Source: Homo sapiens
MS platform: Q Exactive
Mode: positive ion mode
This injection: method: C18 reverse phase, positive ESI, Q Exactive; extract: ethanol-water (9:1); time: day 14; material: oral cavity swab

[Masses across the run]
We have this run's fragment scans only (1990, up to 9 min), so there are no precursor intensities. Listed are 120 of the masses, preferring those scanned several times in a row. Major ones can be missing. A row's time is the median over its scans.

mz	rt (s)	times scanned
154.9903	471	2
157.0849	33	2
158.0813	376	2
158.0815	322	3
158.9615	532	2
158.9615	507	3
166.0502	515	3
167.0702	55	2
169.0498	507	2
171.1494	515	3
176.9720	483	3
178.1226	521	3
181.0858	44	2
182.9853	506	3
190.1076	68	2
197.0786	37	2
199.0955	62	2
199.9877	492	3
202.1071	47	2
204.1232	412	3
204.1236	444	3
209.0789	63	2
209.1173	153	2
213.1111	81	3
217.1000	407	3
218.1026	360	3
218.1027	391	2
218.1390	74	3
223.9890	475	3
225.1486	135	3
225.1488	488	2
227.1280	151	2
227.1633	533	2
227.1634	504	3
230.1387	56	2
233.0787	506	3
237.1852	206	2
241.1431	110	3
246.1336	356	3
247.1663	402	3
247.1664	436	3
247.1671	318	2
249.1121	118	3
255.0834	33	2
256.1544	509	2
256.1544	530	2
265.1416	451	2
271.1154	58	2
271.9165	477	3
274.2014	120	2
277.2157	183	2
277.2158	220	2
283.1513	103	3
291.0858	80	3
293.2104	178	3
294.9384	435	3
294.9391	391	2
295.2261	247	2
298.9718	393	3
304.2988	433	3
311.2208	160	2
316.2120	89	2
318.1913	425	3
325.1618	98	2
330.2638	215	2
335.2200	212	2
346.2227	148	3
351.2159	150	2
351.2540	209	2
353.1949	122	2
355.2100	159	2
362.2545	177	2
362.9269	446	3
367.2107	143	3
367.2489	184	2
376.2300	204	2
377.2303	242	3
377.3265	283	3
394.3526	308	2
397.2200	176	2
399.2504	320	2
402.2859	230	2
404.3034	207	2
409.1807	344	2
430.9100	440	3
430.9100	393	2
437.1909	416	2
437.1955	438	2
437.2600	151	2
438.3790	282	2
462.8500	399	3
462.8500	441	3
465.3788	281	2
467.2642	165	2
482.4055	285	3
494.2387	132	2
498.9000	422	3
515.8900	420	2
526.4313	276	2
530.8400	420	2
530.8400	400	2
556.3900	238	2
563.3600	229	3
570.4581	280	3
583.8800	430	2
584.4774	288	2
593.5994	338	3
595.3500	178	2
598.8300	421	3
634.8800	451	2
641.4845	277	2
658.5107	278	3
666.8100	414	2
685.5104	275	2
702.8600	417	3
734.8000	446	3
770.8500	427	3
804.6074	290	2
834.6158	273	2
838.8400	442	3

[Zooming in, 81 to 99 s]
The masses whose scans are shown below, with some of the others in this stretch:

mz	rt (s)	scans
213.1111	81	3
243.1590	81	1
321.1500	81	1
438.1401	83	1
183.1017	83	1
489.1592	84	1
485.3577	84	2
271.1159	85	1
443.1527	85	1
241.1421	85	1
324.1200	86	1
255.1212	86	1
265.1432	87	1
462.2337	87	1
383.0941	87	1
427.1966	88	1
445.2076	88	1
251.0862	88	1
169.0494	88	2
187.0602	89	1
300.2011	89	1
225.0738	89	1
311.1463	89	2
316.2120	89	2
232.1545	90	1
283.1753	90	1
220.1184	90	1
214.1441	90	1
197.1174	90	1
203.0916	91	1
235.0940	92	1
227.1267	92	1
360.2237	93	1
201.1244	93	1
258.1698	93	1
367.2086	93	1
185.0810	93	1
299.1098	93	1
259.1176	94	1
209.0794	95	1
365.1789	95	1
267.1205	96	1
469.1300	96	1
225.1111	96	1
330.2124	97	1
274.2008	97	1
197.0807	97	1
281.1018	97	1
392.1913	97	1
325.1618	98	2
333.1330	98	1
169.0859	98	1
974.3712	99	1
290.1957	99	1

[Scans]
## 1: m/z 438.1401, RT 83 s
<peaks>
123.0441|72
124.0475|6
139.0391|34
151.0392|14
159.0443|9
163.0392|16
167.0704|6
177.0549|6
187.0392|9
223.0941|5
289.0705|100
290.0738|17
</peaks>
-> Ion C20H24NO10+, likely [M+NH4]+ of C20H20O10; structure open. Likely class: Flavonoids.
Peak formulas, by exact mass:
- 123.0441 C7H7O2+
- 139.0391 C7H7O3+
- 151.0392 C8H7O3+
- 159.0443 C10H7O2+
- 163.0392 C9H7O3+
- 167.0704 C9H11O3+
- 177.0549 C10H9O3+
- 187.0392 C11H7O3+
- 289.0705 C15H13O6+

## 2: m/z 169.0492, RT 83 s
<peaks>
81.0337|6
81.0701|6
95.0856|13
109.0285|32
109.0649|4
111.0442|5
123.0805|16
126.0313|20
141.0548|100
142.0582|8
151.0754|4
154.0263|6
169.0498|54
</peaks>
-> Ion C8H9O4+, likely [M+H]+ of C8H8O4; structure open.
Ranked candidates for C8H8O4 [M+H]+:
- 2,6-Dimethoxyquinone, COC1=CC(=O)C=C(OC)C1=O: 18%
- 2,5-Dimethoxy-1,4-benzoquinone, COC1=CC(=O)C(OC)=CC1=O: 14%
- 4,5-dimethoxycyclohexa-3,5-diene-1,2-dione, COC1=CC(=O)C(=O)C=C1OC: 5%
- 3,5-dimethoxycyclohexa-3,5-diene-1,2-dione, COC1=CC(=O)C(=O)C(OC)=C1: 4%
- other: 59%
Peak formulas, by exact mass:
- 81.0337 C5H5O+
- 81.0701 C6H9+
- 109.0285 C6H5O2+
- 111.0442 C6H7O2+
- 126.0313 C6H6O3+•
- 141.0548 C7H9O3+
- 169.0498 C8H9O4+ (precursor)

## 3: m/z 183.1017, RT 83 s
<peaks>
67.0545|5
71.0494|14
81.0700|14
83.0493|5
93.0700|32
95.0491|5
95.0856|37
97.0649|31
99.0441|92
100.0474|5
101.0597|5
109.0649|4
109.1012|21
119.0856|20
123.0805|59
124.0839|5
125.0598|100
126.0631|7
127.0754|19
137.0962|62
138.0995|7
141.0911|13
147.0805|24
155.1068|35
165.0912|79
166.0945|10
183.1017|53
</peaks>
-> Ion formula C10H15O3+; adduct and structure open.
Peak formulas, by exact mass:
- 67.0545 C5H7+
- 71.0494 C4H7O+
- 81.0700 C6H9+
- 83.0493 C5H7O+
- 93.0700 C7H9+
- 95.0491 C6H7O+
- 95.0856 C7H11+
- 97.0649 C6H9O+
- 99.0441 C5H7O2+
- 101.0597 C5H9O2+
- 109.0649 C7H9O+
- 109.1012 C8H13+
- 119.0856 C9H11+
- 125.0598 C7H9O2+
- 127.0754 C7H11O2+
- 137.0962 C9H13O+
- 141.0911 C8H13O2+
- 147.0805 C10H11O+
- 155.1068 C9H15O2+
- 165.0912 C10H13O2+
- 183.1017 C10H15O3+ (precursor)

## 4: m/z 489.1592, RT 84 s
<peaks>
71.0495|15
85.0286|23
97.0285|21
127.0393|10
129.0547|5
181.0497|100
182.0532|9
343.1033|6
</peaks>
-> Ion formula C21H29O13+; adduct and structure open.
Peak formulas, by exact mass:
- 71.0495 C4H7O+
- 85.0286 C4H5O2+
- 97.0285 C5H5O2+
- 127.0393 C6H7O3+
- 129.0547 C6H9O3+
- 181.0497 C9H9O4+
- 343.1033 C15H19O9+

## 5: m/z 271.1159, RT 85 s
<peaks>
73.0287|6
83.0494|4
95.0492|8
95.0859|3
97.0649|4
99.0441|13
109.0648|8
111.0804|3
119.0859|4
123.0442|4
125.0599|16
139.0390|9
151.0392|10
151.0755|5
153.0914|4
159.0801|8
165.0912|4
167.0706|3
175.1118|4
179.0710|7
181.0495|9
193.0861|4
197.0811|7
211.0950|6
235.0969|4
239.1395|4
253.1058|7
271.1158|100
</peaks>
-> Ion formula C11H20NaO6+; adduct and structure open. Another ion of the same compound would help confirm this.
Peak formulas, by exact mass:
- 73.0287 C3H5O2+
- 83.0494 C5H7O+
- 95.0492 C6H7O+
- 95.0859 C7H11+
- 97.0649 C6H9O+
- 99.0441 C5H7O2+
- 109.0648 C7H9O+
- 111.0804 C7H11O+
- 119.0859 C9H11+
- 123.0442 C7H7O2+
- 125.0599 C7H9O2+
- 139.0390 C7H7O3+
- 151.0392 C8H7O3+
- 151.0755 C9H11O2+
- 153.0914 C9H13O2+
- 165.0912 C10H13O2+
- 167.0706 C9H11O3+
- 179.0710 C10H11O3+
- 193.0861 C11H13O3+
- 197.0811 C10H13O4+
- 211.0950 C9H16NaO4+
- 253.1058 C11H18NaO5+
- 271.1158 C11H20NaO6+ (precursor)

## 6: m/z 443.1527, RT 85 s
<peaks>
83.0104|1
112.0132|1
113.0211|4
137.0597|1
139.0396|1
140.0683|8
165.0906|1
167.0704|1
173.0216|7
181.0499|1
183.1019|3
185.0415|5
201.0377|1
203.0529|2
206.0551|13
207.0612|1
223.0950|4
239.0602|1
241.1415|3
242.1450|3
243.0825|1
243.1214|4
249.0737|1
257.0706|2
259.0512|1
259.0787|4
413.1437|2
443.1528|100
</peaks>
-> Ion C18H28NaO11+, likely [M+Na]+ of C18H28O11; structure open.
Peak formulas, by exact mass:
- 83.0104 C2H4NaO2+
- 113.0211 C3H6NaO3+
- 137.0597 C8H9O2+
- 139.0396 C7H7O3+
- 165.0906 C10H13O2+
- 167.0704 C9H11O3+
- 173.0216 C8H6NaO3+
- 181.0499 C9H9O4+
- 183.1019 C10H15O3+
- 185.0415 C6H10NaO5+
- 201.0377 C6H10NaO6+
- 203.0529 C6H12NaO6+
- 206.0551 C9H11NaO4+•
- 223.0950 C10H16NaO4+
- 241.1415 C11H22NaO4+
- 243.1214 C10H20NaO5+
- 249.0737 C11H14NaO5+
- 259.0787 C9H16NaO7+
- 413.1437 C17H26NaO10+
- 443.1528 C18H28NaO11+ (precursor)

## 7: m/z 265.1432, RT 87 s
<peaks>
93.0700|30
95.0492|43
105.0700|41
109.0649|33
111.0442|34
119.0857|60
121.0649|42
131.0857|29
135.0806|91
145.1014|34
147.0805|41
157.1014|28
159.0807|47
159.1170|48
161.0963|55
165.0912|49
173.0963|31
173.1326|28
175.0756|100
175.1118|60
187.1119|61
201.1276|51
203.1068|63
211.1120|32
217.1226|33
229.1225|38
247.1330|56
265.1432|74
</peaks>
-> Ion formula C15H21O4+; adduct and structure open.
Peak formulas, by exact mass:
- 93.0700 C7H9+
- 95.0492 C6H7O+
- 105.0700 C8H9+
- 109.0649 C7H9O+
- 111.0442 C6H7O2+
- 119.0857 C9H11+
- 121.0649 C8H9O+
- 131.0857 C10H11+
- 135.0806 C9H11O+
- 145.1014 C11H13+
- 147.0805 C10H11O+
- 157.1014 C12H13+
- 159.0807 C11H11O+
- 159.1170 C12H15+
- 161.0963 C11H13O+
- 165.0912 C10H13O2+
- 173.0963 C12H13O+
- 173.1326 C13H17+
- 175.0756 C11H11O2+
- 175.1118 C12H15O+
- 187.1119 C13H15O+
- 201.1276 C14H17O+
- 203.1068 C13H15O2+
- 211.1120 C15H15O+
- 217.1226 C14H17O2+
- 229.1225 C15H17O2+
- 247.1330 C15H19O3+
- 265.1432 C15H21O4+ (precursor)

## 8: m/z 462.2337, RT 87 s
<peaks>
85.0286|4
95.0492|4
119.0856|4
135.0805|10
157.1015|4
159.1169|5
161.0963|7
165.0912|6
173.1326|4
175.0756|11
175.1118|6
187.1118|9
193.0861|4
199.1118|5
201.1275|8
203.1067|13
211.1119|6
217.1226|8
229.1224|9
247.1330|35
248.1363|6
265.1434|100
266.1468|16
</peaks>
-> Ion C21H36NO10+, likely [M+NH4]+ of C21H32O10; structure open. Likely class: Prenol lipids.
Ranked candidates for C21H32O10 [M+NH4]+:
- dihydrophaseic acid 4-O-glucoside, CC(C=CC1(O)C2(C)COC1(C)CC(OC1OC(CO)C(O)C(O)C1O)C2)=CC(=O)O: 28%
- CC1C2(OC3OC(CO)C(O)C(O)C3O)CC34CC(=O)OC3(CC(O)C4C)C1(C)CO2: 5%
- other: 67%
Peak formulas, by exact mass:
- 85.0286 C4H5O2+
- 95.0492 C6H7O+
- 119.0856 C9H11+
- 135.0805 C9H11O+
- 157.1015 C12H13+
- 159.1169 C12H15+
- 161.0963 C11H13O+
- 165.0912 C10H13O2+
- 173.1326 C13H17+
- 175.0756 C11H11O2+
- 175.1118 C12H15O+
- 187.1118 C13H15O+
- 193.0861 C11H13O3+
- 199.1118 C14H15O+
- 201.1275 C14H17O+
- 203.1067 C13H15O2+
- 211.1119 C15H15O+
- 217.1226 C14H17O2+
- 229.1224 C15H17O2+
- 247.1330 C15H19O3+
- 265.1434 C15H21O4+

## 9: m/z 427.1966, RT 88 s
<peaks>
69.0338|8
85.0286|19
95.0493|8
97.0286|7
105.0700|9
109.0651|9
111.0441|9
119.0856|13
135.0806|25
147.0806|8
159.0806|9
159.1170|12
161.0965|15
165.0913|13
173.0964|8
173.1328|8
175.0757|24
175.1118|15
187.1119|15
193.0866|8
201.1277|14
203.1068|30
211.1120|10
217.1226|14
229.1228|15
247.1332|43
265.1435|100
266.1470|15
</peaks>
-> Appears at about the same time as scan 8, and together they fit one molecule, C21H32O10, as [M+NH4]+ there and [M+H-H2O]+ here. The ion is then C21H31O9+.
Peak formulas, by exact mass:
- 69.0338 C4H5O+
- 85.0286 C4H5O2+
- 95.0493 C6H7O+
- 97.0286 C5H5O2+
- 105.0700 C8H9+
- 109.0651 C7H9O+
- 111.0441 C6H7O2+
- 119.0856 C9H11+
- 135.0806 C9H11O+
- 147.0806 C10H11O+
- 159.0806 C11H11O+
- 159.1170 C12H15+
- 161.0965 C11H13O+
- 165.0913 C10H13O2+
- 173.0964 C12H13O+
- 173.1328 C13H17+
- 175.0757 C11H11O2+
- 175.1118 C12H15O+
- 187.1119 C13H15O+
- 193.0866 C11H13O3+
- 201.1277 C14H17O+
- 203.1068 C13H15O2+
- 211.1120 C15H15O+
- 217.1226 C14H17O2+
- 229.1228 C15H17O2+
- 247.1332 C15H19O3+
- 265.1435 C15H21O4+

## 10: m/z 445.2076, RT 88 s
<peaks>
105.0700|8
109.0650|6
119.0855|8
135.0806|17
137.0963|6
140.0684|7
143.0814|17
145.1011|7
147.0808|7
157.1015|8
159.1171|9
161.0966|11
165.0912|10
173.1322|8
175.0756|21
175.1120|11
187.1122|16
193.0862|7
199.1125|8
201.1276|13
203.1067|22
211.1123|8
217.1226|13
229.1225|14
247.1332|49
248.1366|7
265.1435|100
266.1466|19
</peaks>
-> Appears at about the same time as scan 8, and together they fit one molecule, C21H32O10, as [M+NH4]+ there and [M+H]+ here. [M+H]+ of C21H32O10; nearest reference CC(C=CC1(O)C2(C)COC1(C)CC(OC1OC(CO)C(O)C(O)C1O)C2)=CC(=O)O, or a close isomer.
Peak formulas, by exact mass:
- 105.0700 C8H9+
- 119.0855 C9H11+
- 135.0806 C9H11O+
- 145.1011 C11H13+
- 147.0808 C10H11O+
- 157.1015 C12H13+
- 159.1171 C12H15+
- 161.0966 C11H13O+
- 173.1322 C13H17+
- 175.0756 C11H11O2+
- 187.1122 C13H15O+
- 193.0862 C11H13O3+
- 199.1125 C14H15O+
- 201.1276 C14H17O+
- 211.1123 C15H15O+
- 217.1226 C14H17O2+
- 229.1225 C15H17O2+
- 247.1332 C15H19O3+
- 265.1435 C15H21O4+

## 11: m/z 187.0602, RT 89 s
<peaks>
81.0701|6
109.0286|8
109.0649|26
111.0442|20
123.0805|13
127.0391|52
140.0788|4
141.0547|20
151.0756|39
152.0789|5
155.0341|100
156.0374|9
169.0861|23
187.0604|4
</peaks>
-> Ion C8H11O5+, likely [M+H]+ of C8H10O5; structure open.
Ranked candidates for C8H10O5 [M+H]+:
- methyl 2-(3-methoxy-5-oxo-2H-furan-2-yl)acetate, COC(=O)CC1OC(=O)C=C1OC: 15%
- methyl 4-methoxy-2-methyl-5-oxo-2H-furan-3-carboxylate, COC(=O)C1=C(OC)C(=O)OC1C: 3%
- other: 82%
Peak formulas, by exact mass:
- 81.0701 C6H9+
- 109.0286 C6H5O2+
- 109.0649 C7H9O+
- 111.0442 C6H7O2+
- 127.0391 C6H7O3+
- 141.0547 C7H9O3+
- 155.0341 C7H7O4+
- 187.0604 C8H11O5+ (precursor)

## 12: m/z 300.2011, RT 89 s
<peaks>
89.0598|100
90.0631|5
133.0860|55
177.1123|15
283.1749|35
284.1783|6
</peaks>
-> C12H26O7, seen as [M+NH4]+; assigned to Hexaethylene glycol, OCCOCCOCCOCCOCCOCCO. Likely class: Organooxygen compounds.
Ranked candidates for C12H26O7 [M+NH4]+:
- Hexaethylene glycol, OCCOCCOCCOCCOCCOCCO: 94%
- other: 6%
Peak formulas, by exact mass:
- 89.0598 C4H9O2+
- 133.0860 C6H13O3+
- 283.1749 C12H27O7+

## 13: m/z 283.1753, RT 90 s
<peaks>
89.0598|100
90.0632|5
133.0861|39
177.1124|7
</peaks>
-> Elutes with scan 12, and together they fit one molecule, C12H26O7, as [M+NH4]+ there and [M+H]+ here. C12H26O7, seen as [M+H]+. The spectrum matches Hexaethylene glycol, OCCOCCOCCOCCOCCOCCO (MSI level 2). Belongs to Organic oxygen compounds / Organooxygen compounds.
Peak formulas, by exact mass:
- 89.0598 C4H9O2+
- 133.0861 C6H13O3+
- 177.1124 C8H17O4+

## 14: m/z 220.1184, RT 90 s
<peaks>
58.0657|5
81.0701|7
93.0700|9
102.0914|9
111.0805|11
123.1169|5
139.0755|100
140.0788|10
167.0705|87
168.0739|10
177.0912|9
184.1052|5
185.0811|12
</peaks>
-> Ion C9H18NO5+, likely [M+NH4]+ of C9H14O5; structure open.
Ranked candidates for C9H14O5 [M+NH4]+:
- 4-oxononanedioic acid, O=C(O)CCCCC(=O)CCC(=O)O: 11%
- 5-oxononanedioic acid, O=C(O)CCCC(=O)CCCC(=O)O: 5%
- other: 84%
Peak formulas, by exact mass:
- 81.0701 C6H9+
- 93.0700 C7H9+
- 111.0805 C7H11O+
- 139.0755 C8H11O2+
- 167.0705 C9H11O3+
- 185.0811 C9H13O4+

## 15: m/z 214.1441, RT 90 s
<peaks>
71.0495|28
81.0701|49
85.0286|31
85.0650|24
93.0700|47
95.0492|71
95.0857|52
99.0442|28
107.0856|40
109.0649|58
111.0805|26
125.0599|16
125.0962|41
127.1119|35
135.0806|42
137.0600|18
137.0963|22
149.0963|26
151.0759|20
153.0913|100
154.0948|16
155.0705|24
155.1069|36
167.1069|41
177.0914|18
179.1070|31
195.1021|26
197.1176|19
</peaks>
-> Ion formula C11H20NO3+; adduct and structure open.
Peak formulas, by exact mass:
- 71.0495 C4H7O+
- 81.0701 C6H9+
- 85.0286 C4H5O2+
- 85.0650 C5H9O+
- 93.0700 C7H9+
- 95.0492 C6H7O+
- 95.0857 C7H11+
- 99.0442 C5H7O2+
- 107.0856 C8H11+
- 109.0649 C7H9O+
- 111.0805 C7H11O+
- 125.0599 C7H9O2+
- 125.0962 C8H13O+
- 127.1119 C8H15O+
- 135.0806 C9H11O+
- 137.0600 C8H9O2+
- 137.0963 C9H13O+
- 149.0963 C10H13O+
- 151.0759 C9H11O2+
- 153.0913 C9H13O2+
- 155.0705 C8H11O3+
- 155.1069 C9H15O2+
- 167.1069 C10H15O2+
- 179.1070 C11H15O2+
- 197.1176 C11H17O3+

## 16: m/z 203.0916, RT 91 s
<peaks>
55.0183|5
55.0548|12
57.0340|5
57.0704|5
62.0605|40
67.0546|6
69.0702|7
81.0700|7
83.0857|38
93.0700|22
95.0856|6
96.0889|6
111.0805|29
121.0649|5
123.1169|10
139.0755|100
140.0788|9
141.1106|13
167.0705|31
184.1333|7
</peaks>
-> Elutes with scan 14, and together they fit one molecule, C9H14O5, as [M+NH4]+ there and [M+H]+ here. That would make the ion C9H15O5+.
Peak formulas, by exact mass:
- 55.0183 C3H3O+
- 55.0548 C4H7+
- 57.0340 C3H5O+
- 57.0704 C4H9+
- 67.0546 C5H7+
- 69.0702 C5H9+
- 81.0700 C6H9+
- 83.0857 C6H11+
- 93.0700 C7H9+
- 95.0856 C7H11+
- 111.0805 C7H11O+
- 121.0649 C8H9O+
- 139.0755 C8H11O2+
- 167.0705 C9H11O3+

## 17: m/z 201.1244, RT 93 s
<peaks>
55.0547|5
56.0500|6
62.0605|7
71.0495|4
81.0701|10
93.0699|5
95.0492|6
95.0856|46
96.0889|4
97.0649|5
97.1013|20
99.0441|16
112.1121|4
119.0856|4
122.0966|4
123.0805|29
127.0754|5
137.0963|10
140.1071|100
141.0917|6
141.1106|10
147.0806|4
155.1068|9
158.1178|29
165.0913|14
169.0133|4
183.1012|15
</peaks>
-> Ion formula C9H17N2O3+; adduct and structure open.
Peak formulas, by exact mass:
- 55.0547 C4H7+
- 56.0500 C3H6N+
- 62.0605 C2H8NO+
- 71.0495 C4H7O+
- 81.0701 C6H9+
- 93.0699 C7H9+
- 95.0492 C6H7O+
- 95.0856 C7H11+
- 97.0649 C6H9O+
- 97.1013 C7H13+
- 99.0441 C5H7O2+
- 112.1121 C7H14N+
- 122.0966 C8H12N+
- 127.0754 C7H11O2+
- 140.1071 C8H14NO+
- 141.0917 C8H13O2+
- 158.1178 C8H16NO2+

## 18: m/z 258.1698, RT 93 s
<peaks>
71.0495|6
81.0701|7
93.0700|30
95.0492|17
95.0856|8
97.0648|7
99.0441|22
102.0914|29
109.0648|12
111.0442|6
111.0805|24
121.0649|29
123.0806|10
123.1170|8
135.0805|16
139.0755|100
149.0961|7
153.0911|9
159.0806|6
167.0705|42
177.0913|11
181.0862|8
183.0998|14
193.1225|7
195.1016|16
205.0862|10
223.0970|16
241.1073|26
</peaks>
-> Ion formula C13H24NO4+; adduct and structure open.
Peak formulas, by exact mass:
- 71.0495 C4H7O+
- 81.0701 C6H9+
- 93.0700 C7H9+
- 95.0492 C6H7O+
- 95.0856 C7H11+
- 97.0648 C6H9O+
- 99.0441 C5H7O2+
- 109.0648 C7H9O+
- 111.0442 C6H7O2+
- 111.0805 C7H11O+
- 121.0649 C8H9O+
- 123.1170 C9H15+
- 135.0805 C9H11O+
- 139.0755 C8H11O2+
- 149.0961 C10H13O+
- 153.0911 C9H13O2+
- 159.0806 C11H11O+
- 177.0913 C11H13O2+
- 181.0862 C10H13O3+
- 193.1225 C12H17O2+
- 195.1016 C11H15O3+

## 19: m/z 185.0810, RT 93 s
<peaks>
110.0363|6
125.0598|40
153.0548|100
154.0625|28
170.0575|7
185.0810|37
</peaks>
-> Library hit: 3,4,5-Trimethoxyphenol; C9H12O4; [M+H]+; c1c(O)cc(OC)c(OC)c1OC.
Peak formulas, by exact mass:
- 125.0598 C7H9O2+
- 153.0548 C8H9O3+
- 154.0625 C8H10O3+•
- 185.0810 C9H13O4+ (precursor)

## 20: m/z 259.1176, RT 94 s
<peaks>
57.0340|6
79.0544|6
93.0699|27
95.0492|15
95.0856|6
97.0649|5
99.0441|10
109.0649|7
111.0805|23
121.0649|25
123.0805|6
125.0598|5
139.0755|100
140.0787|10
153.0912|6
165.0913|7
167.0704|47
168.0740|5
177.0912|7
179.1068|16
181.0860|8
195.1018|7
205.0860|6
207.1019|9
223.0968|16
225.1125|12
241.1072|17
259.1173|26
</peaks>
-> Tentative composition C12H19O6+.
Peak formulas, by exact mass:
- 57.0340 C3H5O+
- 79.0544 C6H7+
- 93.0699 C7H9+
- 95.0492 C6H7O+
- 95.0856 C7H11+
- 97.0649 C6H9O+
- 99.0441 C5H7O2+
- 109.0649 C7H9O+
- 111.0805 C7H11O+
- 121.0649 C8H9O+
- 125.0598 C7H9O2+
- 139.0755 C8H11O2+
- 153.0912 C9H13O2+
- 165.0913 C10H13O2+
- 167.0704 C9H11O3+
- 177.0912 C11H13O2+
- 179.1068 C11H15O2+
- 181.0860 C10H13O3+
- 195.1018 C11H15O3+
- 205.0860 C12H13O3+
- 223.0968 C12H15O4+
- 241.1072 C12H17O5+
- 259.1173 C12H19O6+ (precursor)

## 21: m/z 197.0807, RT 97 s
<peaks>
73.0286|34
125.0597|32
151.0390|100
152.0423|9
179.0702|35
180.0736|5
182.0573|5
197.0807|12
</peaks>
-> Ion formula C10H13O4+; adduct and structure open. Likely class: Organooxygen compounds.
Peak formulas, by exact mass:
- 73.0286 C3H5O2+
- 125.0597 C7H9O2+
- 151.0390 C8H7O3+
- 179.0702 C10H11O3+
- 197.0807 C10H13O4+ (precursor)

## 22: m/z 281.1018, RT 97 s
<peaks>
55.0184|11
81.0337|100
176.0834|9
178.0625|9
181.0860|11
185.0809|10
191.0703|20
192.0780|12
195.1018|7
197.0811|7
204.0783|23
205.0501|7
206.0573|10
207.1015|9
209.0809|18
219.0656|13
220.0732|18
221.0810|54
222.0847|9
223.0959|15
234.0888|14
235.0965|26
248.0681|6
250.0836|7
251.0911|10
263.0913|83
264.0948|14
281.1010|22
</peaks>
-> Ion formula C14H17O6+; adduct and structure open.
Peak formulas, by exact mass:
- 55.0184 C3H3O+
- 81.0337 C5H5O+
- 181.0860 C10H13O3+
- 185.0809 C9H13O4+
- 191.0703 C11H11O3+
- 192.0780 C11H12O3+•
- 195.1018 C11H15O3+
- 197.0811 C10H13O4+
- 204.0783 C12H12O3+•
- 205.0501 C11H9O4+
- 207.1015 C12H15O3+
- 209.0809 C11H13O4+
- 219.0656 C12H11O4+
- 220.0732 C12H12O4+•
- 221.0810 C12H13O4+
- 223.0959 C12H15O4+
- 234.0888 C13H14O4+•
- 235.0965 C13H15O4+
- 251.0911 C13H15O5+
- 263.0913 C14H15O5+
- 281.1010 C14H17O6+ (precursor)

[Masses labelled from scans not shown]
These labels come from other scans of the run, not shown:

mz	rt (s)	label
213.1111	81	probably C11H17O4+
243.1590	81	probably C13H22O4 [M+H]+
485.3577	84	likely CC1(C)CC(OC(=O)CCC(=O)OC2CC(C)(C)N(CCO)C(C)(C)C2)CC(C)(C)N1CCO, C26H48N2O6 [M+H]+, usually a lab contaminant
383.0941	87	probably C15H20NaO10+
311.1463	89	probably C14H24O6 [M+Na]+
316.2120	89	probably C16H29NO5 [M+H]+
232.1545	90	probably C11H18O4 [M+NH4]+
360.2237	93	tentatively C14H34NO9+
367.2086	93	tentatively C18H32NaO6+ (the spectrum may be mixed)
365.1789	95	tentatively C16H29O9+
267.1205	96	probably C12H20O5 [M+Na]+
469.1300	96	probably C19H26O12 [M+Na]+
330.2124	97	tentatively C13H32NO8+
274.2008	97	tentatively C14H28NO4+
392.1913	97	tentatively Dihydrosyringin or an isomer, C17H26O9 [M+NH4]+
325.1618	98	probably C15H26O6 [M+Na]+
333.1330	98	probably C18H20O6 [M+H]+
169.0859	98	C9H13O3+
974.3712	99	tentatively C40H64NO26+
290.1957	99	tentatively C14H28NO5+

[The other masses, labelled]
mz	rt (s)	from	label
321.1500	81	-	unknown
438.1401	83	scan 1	probably C20H20O10 [M+NH4]+
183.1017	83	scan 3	C10H15O3+
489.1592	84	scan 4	C21H29O13+
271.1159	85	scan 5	probably C11H20NaO6+
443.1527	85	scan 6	probably C18H28O11 [M+Na]+
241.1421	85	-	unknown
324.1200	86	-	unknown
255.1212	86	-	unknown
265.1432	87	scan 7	C15H21O4+
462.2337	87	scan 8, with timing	probably [M+NH4]+ of the molecule that gives 445.2076 (C21H32O10)
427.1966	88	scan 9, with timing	probably [M+H-H2O]+ of the molecule that gives 445.2076 (C21H32O10)
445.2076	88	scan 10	tentatively CC(C=CC1(O)C2(C)COC1(C)CC(OC1OC(CO)C(O)C(O)C1O)C2)=CC(=O)O or an isomer, C21H32O10 [M+H]+
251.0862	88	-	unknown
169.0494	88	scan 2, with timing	probably [M+H-H2O]+ of the molecule that gives 187.0602 (C8H10O5)
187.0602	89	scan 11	probably C8H10O5 [M+H]+
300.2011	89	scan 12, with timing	probably [M+NH4]+ of the molecule that gives 283.1753 (putatively Hexaethylene glycol), usually a lab contaminant
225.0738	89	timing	probably [M+Na]+ of the molecule that gives 203.0916 (C9H14O5)
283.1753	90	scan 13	putatively Hexaethylene glycol, C12H26O7 [M+H]+, usually a lab contaminant
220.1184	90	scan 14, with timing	probably [M+NH4]+ of the molecule that gives 203.0916 (C9H14O5)
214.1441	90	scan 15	C11H20NO3+
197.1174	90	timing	probably [M+H-H2O]+ of the molecule that gives 232.1545 (C11H18O4)
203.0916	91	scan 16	probably C9H14O5 [M+H]+
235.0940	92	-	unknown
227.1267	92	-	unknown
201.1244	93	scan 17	C9H17N2O3+
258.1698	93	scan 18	C13H24NO4+
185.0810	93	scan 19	putatively 3,4,5-Trimethoxyphenol, C9H12O4 [M+H]+
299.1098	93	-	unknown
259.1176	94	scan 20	tentatively C12H19O6+
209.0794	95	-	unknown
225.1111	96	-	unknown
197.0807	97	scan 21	C10H13O4+
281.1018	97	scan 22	C14H17O6+

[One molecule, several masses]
- At 88 s, 3 masses probably come from one molecule, tentatively CC(C=CC1(O)C2(C)COC1(C)CC(OC1OC(CO)C(O)C(O)C1O)C2)=CC(=O)O or an isomer (C21H32O10): 445.2076 [M+H]+, 462.2337 [M+NH4]+ and 427.1966 [M+H-H2O]+.
- At 89 s, 2 masses probably come from one molecule, C8H10O5: 187.0602 [M+H]+ and 169.0494 [M+H-H2O]+.
- At 90 s, 2 masses probably come from one molecule, C11H18O4: 232.1545 [M+NH4]+ and 197.1174 [M+H-H2O]+.
- At 90 s, 2 masses probably come from one molecule, putatively Hexaethylene glycol (C12H26O7), usually a lab contaminant: 283.1753 [M+H]+ and 300.2011 [M+NH4]+.
- At 91 s, 3 masses probably come from one molecule, C9H14O5: 203.0916 [M+H]+, 225.0738 [M+Na]+ and 220.1184 [M+NH4]+.